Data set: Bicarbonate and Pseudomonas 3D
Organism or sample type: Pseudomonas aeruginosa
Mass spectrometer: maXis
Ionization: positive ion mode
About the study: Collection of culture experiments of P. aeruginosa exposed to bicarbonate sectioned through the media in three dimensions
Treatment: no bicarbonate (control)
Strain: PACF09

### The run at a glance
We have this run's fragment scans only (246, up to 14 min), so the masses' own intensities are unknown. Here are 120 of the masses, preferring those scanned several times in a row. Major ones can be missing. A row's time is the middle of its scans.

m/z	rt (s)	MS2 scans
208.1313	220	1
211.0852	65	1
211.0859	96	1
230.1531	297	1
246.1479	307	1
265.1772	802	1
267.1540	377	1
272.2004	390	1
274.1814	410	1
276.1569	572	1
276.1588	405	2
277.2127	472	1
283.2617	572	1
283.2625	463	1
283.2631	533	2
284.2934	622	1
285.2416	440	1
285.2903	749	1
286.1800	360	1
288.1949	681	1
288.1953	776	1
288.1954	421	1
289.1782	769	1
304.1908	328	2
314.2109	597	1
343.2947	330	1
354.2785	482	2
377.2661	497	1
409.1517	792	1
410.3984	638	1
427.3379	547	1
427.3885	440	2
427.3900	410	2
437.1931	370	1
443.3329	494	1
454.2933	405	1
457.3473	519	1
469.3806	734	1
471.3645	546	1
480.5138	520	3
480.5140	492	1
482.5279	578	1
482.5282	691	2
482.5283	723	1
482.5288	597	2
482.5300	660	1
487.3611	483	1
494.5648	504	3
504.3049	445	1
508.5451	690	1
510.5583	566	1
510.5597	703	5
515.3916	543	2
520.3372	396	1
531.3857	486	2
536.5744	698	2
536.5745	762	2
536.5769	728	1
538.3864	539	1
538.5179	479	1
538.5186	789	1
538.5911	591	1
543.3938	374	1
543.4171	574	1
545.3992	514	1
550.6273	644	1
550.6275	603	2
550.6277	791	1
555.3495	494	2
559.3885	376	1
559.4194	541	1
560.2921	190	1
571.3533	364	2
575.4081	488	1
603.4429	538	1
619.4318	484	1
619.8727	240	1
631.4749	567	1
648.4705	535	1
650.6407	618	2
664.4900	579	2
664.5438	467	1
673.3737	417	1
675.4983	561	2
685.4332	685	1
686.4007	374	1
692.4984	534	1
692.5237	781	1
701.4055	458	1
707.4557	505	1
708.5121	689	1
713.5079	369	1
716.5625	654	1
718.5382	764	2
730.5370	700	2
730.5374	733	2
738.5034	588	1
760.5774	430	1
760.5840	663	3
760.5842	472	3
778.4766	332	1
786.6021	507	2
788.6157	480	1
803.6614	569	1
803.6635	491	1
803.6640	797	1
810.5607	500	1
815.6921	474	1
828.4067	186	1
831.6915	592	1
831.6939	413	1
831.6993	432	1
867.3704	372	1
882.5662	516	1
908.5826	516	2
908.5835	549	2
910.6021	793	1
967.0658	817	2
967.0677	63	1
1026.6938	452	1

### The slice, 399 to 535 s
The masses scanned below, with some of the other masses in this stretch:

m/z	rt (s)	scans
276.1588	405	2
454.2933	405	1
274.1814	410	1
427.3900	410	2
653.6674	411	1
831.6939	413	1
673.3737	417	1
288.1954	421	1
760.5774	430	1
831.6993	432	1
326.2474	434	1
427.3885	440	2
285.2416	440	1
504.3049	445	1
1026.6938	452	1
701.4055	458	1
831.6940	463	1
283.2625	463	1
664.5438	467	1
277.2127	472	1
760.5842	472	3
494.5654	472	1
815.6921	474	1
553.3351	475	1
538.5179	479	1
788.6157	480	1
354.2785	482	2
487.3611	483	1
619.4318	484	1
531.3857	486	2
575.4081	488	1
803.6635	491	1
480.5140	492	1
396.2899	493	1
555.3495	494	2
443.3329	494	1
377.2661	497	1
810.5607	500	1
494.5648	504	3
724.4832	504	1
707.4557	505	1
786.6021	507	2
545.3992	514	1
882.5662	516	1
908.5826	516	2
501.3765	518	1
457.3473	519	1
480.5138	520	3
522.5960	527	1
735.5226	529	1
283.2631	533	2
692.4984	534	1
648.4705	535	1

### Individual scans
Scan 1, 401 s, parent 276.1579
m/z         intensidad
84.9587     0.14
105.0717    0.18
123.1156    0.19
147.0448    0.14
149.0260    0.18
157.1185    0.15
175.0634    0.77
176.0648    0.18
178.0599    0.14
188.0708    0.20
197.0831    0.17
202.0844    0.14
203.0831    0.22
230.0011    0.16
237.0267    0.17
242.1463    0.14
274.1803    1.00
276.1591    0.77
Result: Ion formula probably C16H22NO3+. A better scan would help confirm this. Much of the strong signal is not assigned to this ion.

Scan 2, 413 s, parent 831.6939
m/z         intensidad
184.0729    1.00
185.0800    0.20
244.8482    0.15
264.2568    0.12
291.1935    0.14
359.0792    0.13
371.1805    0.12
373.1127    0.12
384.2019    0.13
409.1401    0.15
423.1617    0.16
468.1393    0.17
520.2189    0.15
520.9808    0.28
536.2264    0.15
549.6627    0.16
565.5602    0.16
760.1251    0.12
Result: A weak lead: SM 42:0;O4, C47H97N2O8P, [M+H-H2O]+.

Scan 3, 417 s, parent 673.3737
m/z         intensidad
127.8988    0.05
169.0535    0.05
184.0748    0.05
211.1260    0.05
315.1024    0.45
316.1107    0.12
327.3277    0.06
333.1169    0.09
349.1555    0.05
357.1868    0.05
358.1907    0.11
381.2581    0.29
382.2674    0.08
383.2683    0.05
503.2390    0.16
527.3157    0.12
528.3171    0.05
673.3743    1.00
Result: [M+Na]+ of C32H58O13; a weak lead is Rha-Rha-C10-C10, CCCCCCCC(CC(=O)O)OC(=O)CC(CCCCCCC)OC1OC(C)C(O)C(O)C1OC1OC(C)C(O)C(O)C1O or something close to it. Likely class: Fatty Acyls. A better scan would help confirm this.
Fragment ions: 327.3277: C21H43O2+; 381.2581: C20H38NaO5+; 527.3157: C26H48NaO9+; 673.3743: C32H58NaO13+ precursor

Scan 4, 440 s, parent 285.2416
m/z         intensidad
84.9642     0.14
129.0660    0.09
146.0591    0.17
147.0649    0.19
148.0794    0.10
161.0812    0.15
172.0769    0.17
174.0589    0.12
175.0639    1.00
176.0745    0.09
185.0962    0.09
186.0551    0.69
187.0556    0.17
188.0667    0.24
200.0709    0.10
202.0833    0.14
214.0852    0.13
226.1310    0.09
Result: Ion formula probably C17H33O3+. This spectrum alone may not be enough to confirm it. Much of the strong signal is not assigned to this ion.

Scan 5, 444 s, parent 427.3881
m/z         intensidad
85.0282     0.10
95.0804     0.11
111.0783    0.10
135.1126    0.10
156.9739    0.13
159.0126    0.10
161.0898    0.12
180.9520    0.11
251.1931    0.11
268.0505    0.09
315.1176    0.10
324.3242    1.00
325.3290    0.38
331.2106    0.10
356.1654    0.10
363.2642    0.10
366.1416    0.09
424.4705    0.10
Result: The ion is C25H51N2O3+. A better scan would help confirm this.

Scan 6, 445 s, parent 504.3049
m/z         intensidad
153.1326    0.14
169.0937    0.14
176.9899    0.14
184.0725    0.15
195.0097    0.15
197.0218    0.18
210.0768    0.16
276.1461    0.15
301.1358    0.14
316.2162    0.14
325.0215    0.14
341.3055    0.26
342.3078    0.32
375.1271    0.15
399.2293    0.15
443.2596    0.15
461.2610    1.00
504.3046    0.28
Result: Probably LPE 18:0, C23H48NO7P, as [M+Na]+.
Fragment ions: 210.0768: C10H12NO4+; 341.3055: C21H41O3+; 461.2610: C21H43NaO7P+; 504.3046: C23H48NNaO7P+ precursor

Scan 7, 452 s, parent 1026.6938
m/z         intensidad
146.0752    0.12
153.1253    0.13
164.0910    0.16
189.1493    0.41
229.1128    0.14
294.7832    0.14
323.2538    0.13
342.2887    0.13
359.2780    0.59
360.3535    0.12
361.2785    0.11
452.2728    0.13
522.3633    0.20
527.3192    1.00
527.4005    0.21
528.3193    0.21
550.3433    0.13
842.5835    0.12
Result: Ion formula probably C52H100NO18+. This ion alone may not settle the call. Much of the strong signal is not assigned to this ion.

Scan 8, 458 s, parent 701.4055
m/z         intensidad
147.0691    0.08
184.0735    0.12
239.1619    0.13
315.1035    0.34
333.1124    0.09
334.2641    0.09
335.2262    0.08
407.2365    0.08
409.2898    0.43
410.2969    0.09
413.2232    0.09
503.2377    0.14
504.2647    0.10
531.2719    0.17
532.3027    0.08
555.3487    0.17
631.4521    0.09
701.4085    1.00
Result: The ion is C34H62NaO13+. A better scan would help confirm this.

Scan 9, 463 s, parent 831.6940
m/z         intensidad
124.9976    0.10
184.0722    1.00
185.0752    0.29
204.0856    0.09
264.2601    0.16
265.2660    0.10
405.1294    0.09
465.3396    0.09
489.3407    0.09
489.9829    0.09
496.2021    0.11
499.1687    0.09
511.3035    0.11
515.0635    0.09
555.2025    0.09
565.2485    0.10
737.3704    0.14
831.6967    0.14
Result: Ion formula probably C47H96N2O7P+.
Fragment ions: 124.9976: C4HN2O3+; 184.0722: C5H15NO4P+; 489.3407: C25H50N2O5P+; 831.6967: C47H96N2O7P+ precursor

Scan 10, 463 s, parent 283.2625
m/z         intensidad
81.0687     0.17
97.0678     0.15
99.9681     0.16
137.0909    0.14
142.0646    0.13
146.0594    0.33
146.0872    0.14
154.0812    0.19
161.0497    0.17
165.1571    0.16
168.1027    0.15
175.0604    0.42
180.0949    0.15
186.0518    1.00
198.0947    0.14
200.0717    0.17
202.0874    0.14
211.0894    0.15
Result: Ion formula probably C18H35O2+. A better scan would help confirm this. Much of the strong signal is not assigned to this ion.

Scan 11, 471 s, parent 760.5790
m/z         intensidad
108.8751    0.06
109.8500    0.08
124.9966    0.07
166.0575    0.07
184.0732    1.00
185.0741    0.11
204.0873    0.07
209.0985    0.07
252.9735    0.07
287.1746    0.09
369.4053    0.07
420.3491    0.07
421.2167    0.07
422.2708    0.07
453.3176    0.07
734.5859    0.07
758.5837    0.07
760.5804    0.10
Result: A weak lead: PC 34:1, C42H82NO8P, [M+H]+. A better scan would help confirm this.
Fragment ions: 184.0732: C5H15NO4P+; 204.0873: C8H14NO5+; 287.1746: C15H28O3P+; 420.3491: C26H46NO3+; 760.5804: C42H83NO8P+ precursor

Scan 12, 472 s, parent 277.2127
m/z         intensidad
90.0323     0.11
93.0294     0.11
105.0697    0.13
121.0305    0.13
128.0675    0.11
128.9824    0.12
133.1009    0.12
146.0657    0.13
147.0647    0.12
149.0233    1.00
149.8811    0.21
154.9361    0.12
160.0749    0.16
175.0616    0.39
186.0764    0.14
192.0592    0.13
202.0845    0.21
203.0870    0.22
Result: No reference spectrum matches. Formula: undetermined.

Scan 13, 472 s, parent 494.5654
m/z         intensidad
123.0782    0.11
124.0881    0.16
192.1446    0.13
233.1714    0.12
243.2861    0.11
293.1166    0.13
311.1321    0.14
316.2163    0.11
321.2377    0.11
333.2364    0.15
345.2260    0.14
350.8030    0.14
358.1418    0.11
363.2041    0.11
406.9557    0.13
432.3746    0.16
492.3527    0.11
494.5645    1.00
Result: Ion formula probably C34H72N+. A better scan would help confirm this. Much of the strong signal is not assigned to this ion.

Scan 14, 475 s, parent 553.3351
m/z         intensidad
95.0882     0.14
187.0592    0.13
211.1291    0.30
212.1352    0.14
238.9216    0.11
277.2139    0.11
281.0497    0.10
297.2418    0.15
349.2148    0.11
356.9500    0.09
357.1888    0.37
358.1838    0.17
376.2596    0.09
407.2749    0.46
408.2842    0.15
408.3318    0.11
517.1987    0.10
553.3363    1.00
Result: Ion C28H50NaO9+, likely [M+Na]+ of C28H50O9; structure open. Likely class: Fatty Acyls. A better scan would help confirm this.
Possible structures for C28H50O9 [M+Na]+ (probability): CCCCCCC=CCC(CC(=O)OC(CCCCCCC)CC(=O)O)OC1OC(C)C(O)C(O)C1O 11%; CCCCCCCC=CC(CC(=O)O)OC(=O)CC(CCCCCCC)OC1OC(C)C(O)C(O)C1O (in silico) 10%; not listed 79%
Fragment ions: 187.0592: C8H11O5+; 211.1291: C10H20NaO3+; 407.2749: C22H40NaO5+; 553.3363: C28H50NaO9+ precursor

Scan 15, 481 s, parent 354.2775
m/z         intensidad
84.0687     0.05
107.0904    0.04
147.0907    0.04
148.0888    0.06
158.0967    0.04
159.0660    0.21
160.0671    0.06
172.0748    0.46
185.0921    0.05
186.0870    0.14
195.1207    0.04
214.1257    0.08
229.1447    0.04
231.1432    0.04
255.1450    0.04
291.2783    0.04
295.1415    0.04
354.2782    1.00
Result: Ion formula probably C24H36NO+. A better scan would help confirm this.

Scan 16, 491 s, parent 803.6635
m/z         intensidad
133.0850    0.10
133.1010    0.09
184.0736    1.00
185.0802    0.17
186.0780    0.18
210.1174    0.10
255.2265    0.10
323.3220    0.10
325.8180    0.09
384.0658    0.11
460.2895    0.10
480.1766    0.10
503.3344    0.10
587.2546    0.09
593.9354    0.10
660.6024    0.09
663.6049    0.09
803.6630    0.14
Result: Ion formula probably C45H92N2O7P+.
Fragment ions: 133.1010: C10H13+; 184.0736: C5H15NO4P+; 185.0802: C9H13O4+; 660.6024: C39H83NO4P+; 803.6630: C45H92N2O7P+ precursor

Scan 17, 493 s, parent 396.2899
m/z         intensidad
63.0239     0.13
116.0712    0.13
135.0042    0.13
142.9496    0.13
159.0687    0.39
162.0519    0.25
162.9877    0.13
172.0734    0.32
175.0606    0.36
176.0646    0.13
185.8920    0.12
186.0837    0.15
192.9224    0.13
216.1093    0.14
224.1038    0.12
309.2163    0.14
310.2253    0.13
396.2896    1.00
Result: Ion formula probably C26H38NO2+. A better scan would help confirm this. Much of the strong signal is not assigned to this ion.

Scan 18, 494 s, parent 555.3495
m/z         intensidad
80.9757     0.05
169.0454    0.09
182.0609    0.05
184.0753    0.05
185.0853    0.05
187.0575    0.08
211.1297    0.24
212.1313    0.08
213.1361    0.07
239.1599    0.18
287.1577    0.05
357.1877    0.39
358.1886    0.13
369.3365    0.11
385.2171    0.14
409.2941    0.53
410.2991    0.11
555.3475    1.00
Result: [M+Na]+ of C28H52O9; a weak lead is CCCCCCCCCC(CC(=O)O)OC(=O)CC(CCCCCCC)OC1OC(C)C(O)C(O)C1O or something close to it. Likely class: Fatty Acyls.
Possible structures for C28H52O9 [M+Na]+ (probability): CCCCCCCCCC(CC(=O)O)OC(=O)CC(CCCCCCC)OC1OC(C)C(O)C(O)C1O 40%; CCCCCCCCCC(CC(=O)OC(CCCCCCC)CC(=O)O)OC1OC(C)C(O)C(O)C1O 15%; not listed 45%
Fragment ions: 187.0575: C6H12NaO5+; 211.1297: C10H20NaO3+; 239.1599: C12H24NaO3+; 369.3365: C23H45O3+; 385.2171: C18H34NaO7+; 555.3475: C28H52NaO9+ precursor

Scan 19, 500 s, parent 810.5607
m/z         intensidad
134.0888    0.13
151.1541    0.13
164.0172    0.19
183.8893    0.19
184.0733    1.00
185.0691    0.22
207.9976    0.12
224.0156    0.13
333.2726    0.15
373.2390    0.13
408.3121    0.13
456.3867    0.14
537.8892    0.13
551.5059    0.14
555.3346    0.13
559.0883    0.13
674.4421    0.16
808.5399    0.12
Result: Ion formula probably C45H81NO9P+. A better scan would help confirm this.
Fragment ions: 184.0733: C5H15NO4P+; 185.0691: C8H11NO4+•; 224.0156: C2H11NO9P+; 408.3121: C24H42NO4+; 555.3346: C29H50NO7P+•; 674.4421: C35H65NO9P+

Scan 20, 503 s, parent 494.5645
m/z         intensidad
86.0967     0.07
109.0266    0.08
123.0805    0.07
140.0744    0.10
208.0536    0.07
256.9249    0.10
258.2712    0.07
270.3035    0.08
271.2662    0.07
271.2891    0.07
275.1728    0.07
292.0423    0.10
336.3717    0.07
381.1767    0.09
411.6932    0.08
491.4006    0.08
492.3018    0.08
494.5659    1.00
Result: Ion formula probably C34H72N+. A better scan would help confirm this.

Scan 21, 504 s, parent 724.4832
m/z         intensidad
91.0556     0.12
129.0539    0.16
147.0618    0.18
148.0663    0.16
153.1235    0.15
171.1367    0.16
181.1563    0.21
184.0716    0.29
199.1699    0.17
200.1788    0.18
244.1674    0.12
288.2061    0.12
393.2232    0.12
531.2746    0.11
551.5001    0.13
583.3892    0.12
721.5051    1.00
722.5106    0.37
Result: Ion formula probably C36H70NO13+. A better scan would help confirm this.

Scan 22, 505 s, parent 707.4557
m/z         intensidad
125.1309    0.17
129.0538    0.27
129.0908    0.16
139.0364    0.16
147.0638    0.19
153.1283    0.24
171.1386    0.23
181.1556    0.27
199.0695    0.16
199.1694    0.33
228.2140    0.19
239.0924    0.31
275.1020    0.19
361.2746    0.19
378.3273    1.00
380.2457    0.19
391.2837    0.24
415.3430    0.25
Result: Ion formula probably C36H67O13+. A better scan would help confirm this.
Possible structures for C36H66O13 [M+H]+ (probability): CCCCCCCCCC(CC(=O)O)OC(=O)CC(CCCCCCCCC)OC1OC(C)C(O)C(O)C1OC1OC(C)C(O)C(O)C1O 13%; CCCCCCCCCCC(CC(=O)OC(CCCCCCCC)CC(=O)O)OC1OC(C)C(O)C(O)C1OC1OC(C)C(O)C(O)C1O 3%; not listed 84%
Fragment ions: 129.0538: C6H9O3+; 129.0908: C7H13O2+; 147.0638: C6H11O4+; 153.1283: C10H17O+; 171.1386: C10H19O2+; 199.1694: C12H23O2+; 239.0924: C12H15O5+; 361.2746: C23H37O3+; 378.3273: C28H42+•; 415.3430: C24H47O5+

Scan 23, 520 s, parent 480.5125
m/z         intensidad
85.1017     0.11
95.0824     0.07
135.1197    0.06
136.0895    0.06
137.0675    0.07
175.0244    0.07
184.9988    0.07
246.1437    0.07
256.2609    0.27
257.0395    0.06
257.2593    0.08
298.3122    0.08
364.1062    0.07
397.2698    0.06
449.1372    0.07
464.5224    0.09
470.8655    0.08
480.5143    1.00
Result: Ion formula probably C32H66NO+.

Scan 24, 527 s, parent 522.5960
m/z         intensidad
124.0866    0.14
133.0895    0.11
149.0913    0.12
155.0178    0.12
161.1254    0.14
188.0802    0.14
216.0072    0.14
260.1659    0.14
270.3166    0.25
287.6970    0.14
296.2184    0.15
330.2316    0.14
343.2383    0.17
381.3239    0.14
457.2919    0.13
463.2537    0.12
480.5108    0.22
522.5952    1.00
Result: Ion formula probably C36H76N+. Much of the strong signal is not assigned to this ion.

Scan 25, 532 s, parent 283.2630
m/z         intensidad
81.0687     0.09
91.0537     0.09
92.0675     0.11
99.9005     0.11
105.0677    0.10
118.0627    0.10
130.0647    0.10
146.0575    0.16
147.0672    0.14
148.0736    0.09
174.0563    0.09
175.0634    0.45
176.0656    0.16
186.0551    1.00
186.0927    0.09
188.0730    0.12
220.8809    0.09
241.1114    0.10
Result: Ion formula probably C18H35O2+. Much of the strong signal is not assigned to this ion.

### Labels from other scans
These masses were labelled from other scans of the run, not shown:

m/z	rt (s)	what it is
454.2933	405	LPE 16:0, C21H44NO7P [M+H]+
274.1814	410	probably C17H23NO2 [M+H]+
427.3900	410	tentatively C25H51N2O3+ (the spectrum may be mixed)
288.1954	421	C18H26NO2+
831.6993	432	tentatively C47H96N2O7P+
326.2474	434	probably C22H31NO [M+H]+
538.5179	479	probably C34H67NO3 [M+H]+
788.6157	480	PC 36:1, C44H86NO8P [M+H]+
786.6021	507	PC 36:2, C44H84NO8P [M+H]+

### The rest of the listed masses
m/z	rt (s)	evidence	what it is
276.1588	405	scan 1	tentatively C16H22NO3+ (the spectrum may be mixed)
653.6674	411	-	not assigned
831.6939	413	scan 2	tentatively SM 42:0;O4, C47H97N2O8P [M+H-H2O]+
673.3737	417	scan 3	tentatively Rha-Rha-C10-C10 or an isomer, C32H58O13 [M+Na]+
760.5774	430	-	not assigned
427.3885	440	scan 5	probably C25H51N2O3+
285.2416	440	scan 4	tentatively C17H33O3+ (the spectrum may be mixed)
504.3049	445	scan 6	likely LPE 18:0, C23H48NO7P [M+Na]+
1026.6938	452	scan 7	tentatively C52H100NO18+ (the spectrum may be mixed)
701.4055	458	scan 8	probably C34H62NaO13+
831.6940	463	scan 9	tentatively C47H96N2O7P+
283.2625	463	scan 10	tentatively C18H35O2+ (the spectrum may be mixed)
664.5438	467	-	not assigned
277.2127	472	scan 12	not assigned
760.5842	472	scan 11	tentatively PC 34:1, C42H82NO8P [M+H]+
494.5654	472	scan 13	tentatively C34H72N+ (the spectrum may be mixed)
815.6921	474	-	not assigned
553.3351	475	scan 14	probably C28H50O9 [M+Na]+
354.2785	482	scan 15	tentatively C24H36NO+
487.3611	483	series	probably an ethoxylated polymer, in a series 44.026 Da apart in neutral mass
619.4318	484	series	probably an ethoxylated polymer, in a series 44.026 Da apart in neutral mass
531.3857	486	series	probably an ethoxylated polymer, in a series 44.026 Da apart in neutral mass
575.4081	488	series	probably an ethoxylated polymer, in a series 44.026 Da apart in neutral mass
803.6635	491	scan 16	tentatively C45H92N2O7P+
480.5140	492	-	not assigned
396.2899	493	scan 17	tentatively C26H38NO2+ (the spectrum may be mixed)
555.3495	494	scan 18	tentatively CCCCCCCCCC(CC(=O)O)OC(=O)CC(CCCCCCC)OC1OC(C)C(O)C(O)C1O or an isomer, C28H52O9 [M+Na]+
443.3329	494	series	probably an ethoxylated polymer, in a series 44.026 Da apart in neutral mass
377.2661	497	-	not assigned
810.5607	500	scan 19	tentatively C45H81NO9P+
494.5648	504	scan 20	tentatively C34H72N+
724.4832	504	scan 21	tentatively C36H70NO13+
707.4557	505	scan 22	tentatively C36H67O13+
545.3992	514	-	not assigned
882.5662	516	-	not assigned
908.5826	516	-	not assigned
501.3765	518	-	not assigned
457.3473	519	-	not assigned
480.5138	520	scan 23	tentatively C32H66NO+
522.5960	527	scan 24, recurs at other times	tentatively C36H76N+ (the spectrum may be mixed) (perhaps background, or a peak's tail)
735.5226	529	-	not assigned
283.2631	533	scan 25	tentatively C18H35O2+ (the spectrum may be mixed)
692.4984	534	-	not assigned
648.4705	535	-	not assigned